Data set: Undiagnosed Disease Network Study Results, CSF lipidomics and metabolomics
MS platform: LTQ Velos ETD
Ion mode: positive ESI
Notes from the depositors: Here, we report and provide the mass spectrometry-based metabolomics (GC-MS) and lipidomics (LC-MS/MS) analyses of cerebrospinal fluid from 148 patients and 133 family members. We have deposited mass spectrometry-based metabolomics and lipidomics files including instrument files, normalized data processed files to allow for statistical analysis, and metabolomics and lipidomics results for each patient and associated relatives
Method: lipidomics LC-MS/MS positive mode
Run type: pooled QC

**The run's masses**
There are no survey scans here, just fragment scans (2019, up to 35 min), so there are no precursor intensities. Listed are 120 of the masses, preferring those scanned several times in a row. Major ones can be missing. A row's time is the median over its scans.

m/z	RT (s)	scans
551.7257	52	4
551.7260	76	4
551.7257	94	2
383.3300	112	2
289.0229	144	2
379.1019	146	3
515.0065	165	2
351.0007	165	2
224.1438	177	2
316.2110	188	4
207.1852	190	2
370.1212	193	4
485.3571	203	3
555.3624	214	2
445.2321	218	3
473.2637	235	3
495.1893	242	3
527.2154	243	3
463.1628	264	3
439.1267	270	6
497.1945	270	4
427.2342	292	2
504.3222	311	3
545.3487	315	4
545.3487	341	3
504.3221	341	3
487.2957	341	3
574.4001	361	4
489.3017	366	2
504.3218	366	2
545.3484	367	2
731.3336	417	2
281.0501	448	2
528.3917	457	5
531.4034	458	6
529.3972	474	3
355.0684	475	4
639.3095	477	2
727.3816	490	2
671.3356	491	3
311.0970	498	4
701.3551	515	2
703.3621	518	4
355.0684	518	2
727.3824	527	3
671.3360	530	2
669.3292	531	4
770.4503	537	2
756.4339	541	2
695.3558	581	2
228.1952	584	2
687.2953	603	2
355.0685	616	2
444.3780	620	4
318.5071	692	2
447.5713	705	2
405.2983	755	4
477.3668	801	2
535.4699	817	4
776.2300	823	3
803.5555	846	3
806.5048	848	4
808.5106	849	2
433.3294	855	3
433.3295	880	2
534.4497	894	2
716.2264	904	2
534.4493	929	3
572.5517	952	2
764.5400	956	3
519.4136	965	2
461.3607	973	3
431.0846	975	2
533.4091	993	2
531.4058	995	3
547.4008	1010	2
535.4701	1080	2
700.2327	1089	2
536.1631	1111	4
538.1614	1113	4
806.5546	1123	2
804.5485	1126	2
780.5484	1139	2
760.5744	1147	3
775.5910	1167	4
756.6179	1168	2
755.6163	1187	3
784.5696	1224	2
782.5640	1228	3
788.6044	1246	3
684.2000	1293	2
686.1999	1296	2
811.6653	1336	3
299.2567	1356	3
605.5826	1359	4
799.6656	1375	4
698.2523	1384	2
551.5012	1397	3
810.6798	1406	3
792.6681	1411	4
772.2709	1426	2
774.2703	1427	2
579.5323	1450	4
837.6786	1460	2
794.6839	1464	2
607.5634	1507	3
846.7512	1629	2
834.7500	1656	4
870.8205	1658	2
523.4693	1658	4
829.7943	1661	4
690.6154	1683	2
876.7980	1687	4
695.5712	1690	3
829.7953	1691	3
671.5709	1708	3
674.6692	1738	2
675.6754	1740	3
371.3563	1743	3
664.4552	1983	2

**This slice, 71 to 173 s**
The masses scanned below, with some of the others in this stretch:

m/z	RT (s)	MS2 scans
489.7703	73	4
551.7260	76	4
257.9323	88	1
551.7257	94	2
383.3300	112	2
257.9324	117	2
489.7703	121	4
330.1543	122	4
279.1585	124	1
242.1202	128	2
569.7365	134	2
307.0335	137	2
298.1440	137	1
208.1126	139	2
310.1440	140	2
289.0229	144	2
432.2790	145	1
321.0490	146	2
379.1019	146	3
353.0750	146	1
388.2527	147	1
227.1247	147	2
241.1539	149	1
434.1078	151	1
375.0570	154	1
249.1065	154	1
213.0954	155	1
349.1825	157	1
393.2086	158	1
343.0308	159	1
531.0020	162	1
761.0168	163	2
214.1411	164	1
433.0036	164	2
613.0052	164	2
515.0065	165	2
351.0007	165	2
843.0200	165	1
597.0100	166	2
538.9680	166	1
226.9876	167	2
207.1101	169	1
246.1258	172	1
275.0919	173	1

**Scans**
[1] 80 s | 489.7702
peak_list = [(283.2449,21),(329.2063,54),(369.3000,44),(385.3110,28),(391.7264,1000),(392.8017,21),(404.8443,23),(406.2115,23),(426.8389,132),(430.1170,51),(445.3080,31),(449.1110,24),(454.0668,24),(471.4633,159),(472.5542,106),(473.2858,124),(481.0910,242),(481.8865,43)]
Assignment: Reads as inorganic or metal-containing ion. A better scan would help confirm this.

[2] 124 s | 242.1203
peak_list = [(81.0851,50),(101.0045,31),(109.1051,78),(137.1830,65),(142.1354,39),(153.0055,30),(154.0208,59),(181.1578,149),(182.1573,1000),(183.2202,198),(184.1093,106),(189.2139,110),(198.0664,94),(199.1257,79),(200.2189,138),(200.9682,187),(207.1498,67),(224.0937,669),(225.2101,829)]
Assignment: Ion formula probably C12H20NO2S+. A better scan would help confirm this. Much of the strong signal is not assigned to this ion.

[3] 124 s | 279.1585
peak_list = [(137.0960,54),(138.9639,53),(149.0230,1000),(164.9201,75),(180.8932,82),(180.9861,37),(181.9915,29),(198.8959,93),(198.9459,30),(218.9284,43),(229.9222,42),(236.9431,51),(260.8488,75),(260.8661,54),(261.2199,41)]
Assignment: Ion C16H23O4+, likely [M+H]+ of C16H22O4; structure open.
Structure candidates for C16H22O4 [M+H]+, most likely first: 0.13 Dibutyl phthalate, CCCCOC(=O)c1ccccc1C(=O)OCCCC; 0.05 Diisobutyl phthalate, CC(C)COC(=O)c1ccccc1C(=O)OCC(C)C; 0.04 Octyl hydrogen phthalate, CCCCCCCCOC(=O)c1ccccc1C(=O)O; 0.78 none of these
Peak assignments: 137.0960 C9H13O+ loss of C7H10O3; 149.0230 C8H5O3+ loss of C8H18O

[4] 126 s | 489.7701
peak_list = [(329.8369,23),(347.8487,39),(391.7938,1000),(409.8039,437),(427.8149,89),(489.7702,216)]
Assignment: Reads as inorganic or metal-containing ion.

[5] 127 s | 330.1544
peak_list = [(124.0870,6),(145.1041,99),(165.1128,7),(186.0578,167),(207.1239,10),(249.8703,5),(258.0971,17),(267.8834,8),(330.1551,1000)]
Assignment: Formula candidates: C16H28NO2S2+ 0.87. The first would be C16H27NO2S2 as [M+H]+. Assuming C16H28NO2S2+: fragment formulas: 258.0971 C12H20NOS2+, 207.1239 C10H23S2+, 186.0578 C8H12NO2S+, 145.1041 C8H17S+.

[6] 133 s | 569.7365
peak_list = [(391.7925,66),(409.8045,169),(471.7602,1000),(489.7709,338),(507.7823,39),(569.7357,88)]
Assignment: Reads as inorganic or metal-containing ion.

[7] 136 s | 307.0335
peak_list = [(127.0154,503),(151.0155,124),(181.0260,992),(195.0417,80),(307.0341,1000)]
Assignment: Ion formula probably C7H17O9P2+. This ion alone may not settle the call.
Peak assignments: 127.0154 C2H8O4P+ loss of C5H9O5P; 151.0155 C4H8O4P+ loss of C3H9O5P; 181.0260 C5H10O5P+ loss of C2H7O4P; 195.0417 C6H12O5P+ loss of CH5O4P; 307.0341 precursor

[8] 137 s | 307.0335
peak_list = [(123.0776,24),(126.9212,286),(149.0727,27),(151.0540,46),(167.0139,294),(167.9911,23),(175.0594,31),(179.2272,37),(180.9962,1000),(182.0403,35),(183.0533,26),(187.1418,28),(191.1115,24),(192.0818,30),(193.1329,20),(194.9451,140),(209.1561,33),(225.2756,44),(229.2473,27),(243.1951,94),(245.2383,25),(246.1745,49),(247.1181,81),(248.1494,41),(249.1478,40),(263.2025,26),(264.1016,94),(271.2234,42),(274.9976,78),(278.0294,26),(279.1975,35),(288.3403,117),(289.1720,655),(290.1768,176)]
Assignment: Ion formula probably C7H17O9P2+. This ion alone may not settle the call. Much of the strong signal is not assigned to this ion.

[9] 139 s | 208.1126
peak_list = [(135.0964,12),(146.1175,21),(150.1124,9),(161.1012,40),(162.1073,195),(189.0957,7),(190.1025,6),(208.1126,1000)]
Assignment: Losses from the precursor: CH2O2 to 162.1073. Fragments with one fitting formula: 146.1175 C7H16NO2+.

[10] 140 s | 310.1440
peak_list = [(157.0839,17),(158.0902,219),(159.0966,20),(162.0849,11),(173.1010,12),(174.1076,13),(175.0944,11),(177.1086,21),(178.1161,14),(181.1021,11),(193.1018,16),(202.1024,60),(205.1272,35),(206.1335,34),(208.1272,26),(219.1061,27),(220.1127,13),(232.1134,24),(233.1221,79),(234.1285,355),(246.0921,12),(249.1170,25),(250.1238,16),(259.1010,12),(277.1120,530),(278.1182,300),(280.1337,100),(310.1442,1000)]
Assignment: Reads as calcium adduct ion (CaC16H25NONa+).

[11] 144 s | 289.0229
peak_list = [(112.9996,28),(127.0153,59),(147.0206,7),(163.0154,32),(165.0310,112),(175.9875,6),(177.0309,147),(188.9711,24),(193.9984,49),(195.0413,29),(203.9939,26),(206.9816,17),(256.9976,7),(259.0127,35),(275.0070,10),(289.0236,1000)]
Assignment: [M+H]+ of C7H14O8P2, probably COP1(=O)OCC2(CO1)COP(=O)(OC)OC2.
Structure candidates for C7H14O8P2 [M+H]+, most likely first: 0.78 COP1(=O)OCC2(CO1)COP(=O)(OC)OC2; 0.22 none of these
Peak assignments: 112.9996 CH6O4P+ loss of C6H9O4P; 127.0153 C2H8O4P+ loss of C5H7O4P; 147.0206 C5H8O3P+ loss of C2H7O5P; 163.0154 C5H8O4P+ loss of C2H7O4P; 165.0310 C5H10O4P+ loss of C2H5O4P; 177.0309 C6H10O4P+ loss of CH5O4P; 188.9711 C2H7O6P2+ loss of C5H8O2; 195.0413 C6H12O5P+ loss of CH3O3P; 206.9816 C2H9O7P2+ loss of C5H6O; 256.9976 C6H11O7P2+ loss of CH4O; 259.0127 C6H13O7P2+ loss of CH2O; 275.0070 C6H13O8P2+ loss of CH2; 289.0236 precursor

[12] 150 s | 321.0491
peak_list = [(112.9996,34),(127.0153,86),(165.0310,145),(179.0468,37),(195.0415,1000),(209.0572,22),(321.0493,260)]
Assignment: Formula candidates: C8H19O9P2+ 0.59; C14H15ClNaO5+ 0.16. The first would be C8H18O9P2 as [M+H]+. Assuming C8H19O9P2+: assigned ions: 195.0415 C6H12O5P+, 165.0310 C5H10O4P+, 127.0153 C2H8O4P+.

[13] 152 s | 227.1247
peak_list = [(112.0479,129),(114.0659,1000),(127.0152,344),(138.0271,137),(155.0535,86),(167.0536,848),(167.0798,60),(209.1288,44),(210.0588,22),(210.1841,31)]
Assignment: Ion formula probably C8H15N6O2+. This ion alone may not settle the call.

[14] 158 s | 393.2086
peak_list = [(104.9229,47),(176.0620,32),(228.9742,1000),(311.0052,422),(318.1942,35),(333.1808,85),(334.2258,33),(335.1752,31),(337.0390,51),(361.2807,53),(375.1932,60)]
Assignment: Ion formula probably C16H34NaO9+. This ion alone may not settle the call. Much of the strong signal is not assigned to this ion.

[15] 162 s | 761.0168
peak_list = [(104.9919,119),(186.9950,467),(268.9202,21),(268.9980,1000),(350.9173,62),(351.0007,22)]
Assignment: Reads as salt cluster ion (C18H27O18Na10+).

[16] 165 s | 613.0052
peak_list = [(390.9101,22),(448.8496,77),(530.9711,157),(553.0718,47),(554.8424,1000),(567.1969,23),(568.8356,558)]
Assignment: Reads as inorganic or metal-containing ion.

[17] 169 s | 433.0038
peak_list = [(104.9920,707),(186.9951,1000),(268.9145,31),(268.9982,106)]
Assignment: Reads as salt cluster ion (C10H15O10Na6+).

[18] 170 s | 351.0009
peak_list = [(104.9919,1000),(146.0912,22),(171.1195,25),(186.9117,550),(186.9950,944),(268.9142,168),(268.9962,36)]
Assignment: Reads as salt cluster ion (C8H12O8Na5+).

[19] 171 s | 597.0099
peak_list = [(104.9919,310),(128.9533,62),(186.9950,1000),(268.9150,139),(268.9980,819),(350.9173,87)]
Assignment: Reads as salt cluster ion (C14H21O14Na8+).

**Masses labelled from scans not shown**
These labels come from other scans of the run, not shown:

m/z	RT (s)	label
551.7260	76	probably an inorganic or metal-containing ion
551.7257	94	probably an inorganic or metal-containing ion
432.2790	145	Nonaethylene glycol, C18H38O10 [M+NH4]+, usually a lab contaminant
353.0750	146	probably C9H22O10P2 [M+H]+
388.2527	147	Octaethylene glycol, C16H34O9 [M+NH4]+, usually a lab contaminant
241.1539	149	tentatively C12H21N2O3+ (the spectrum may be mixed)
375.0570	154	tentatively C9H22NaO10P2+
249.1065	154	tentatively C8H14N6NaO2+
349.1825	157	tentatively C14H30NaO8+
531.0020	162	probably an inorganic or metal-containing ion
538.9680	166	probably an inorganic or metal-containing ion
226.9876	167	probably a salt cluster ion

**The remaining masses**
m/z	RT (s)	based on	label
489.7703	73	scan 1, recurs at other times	probably an inorganic or metal-containing ion (perhaps background, or a peak's tail)
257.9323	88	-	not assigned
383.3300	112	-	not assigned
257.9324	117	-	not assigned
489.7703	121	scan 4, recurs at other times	probably an inorganic or metal-containing ion (perhaps background, or a peak's tail)
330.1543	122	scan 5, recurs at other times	not assigned (perhaps background, or a peak's tail)
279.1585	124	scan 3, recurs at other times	probably C16H22O4 [M+H]+ (perhaps background, or a peak's tail)
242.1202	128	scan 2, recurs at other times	tentatively C12H20NO2S+ (the spectrum may be mixed) (perhaps background, or a peak's tail)
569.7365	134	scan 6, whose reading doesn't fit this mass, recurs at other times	not assigned (perhaps background, or a peak's tail)
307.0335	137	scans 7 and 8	tentatively C7H17O9P2+
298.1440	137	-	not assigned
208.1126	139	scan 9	not assigned
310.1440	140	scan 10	probably a calcium adduct ion
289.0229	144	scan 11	likely COP1(=O)OCC2(CO1)COP(=O)(OC)OC2, C7H14O8P2 [M+H]+, usually a lab contaminant
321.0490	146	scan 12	not assigned
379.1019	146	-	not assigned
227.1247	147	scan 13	tentatively C8H15N6O2+
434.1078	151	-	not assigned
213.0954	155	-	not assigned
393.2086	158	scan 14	tentatively C16H34NaO9+ (the spectrum may be mixed)
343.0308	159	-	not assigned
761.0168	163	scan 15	probably a salt cluster ion
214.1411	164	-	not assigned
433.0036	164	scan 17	probably a salt cluster ion
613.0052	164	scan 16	probably an inorganic or metal-containing ion
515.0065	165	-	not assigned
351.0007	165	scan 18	probably a salt cluster ion
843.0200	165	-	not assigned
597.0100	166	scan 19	probably a salt cluster ion
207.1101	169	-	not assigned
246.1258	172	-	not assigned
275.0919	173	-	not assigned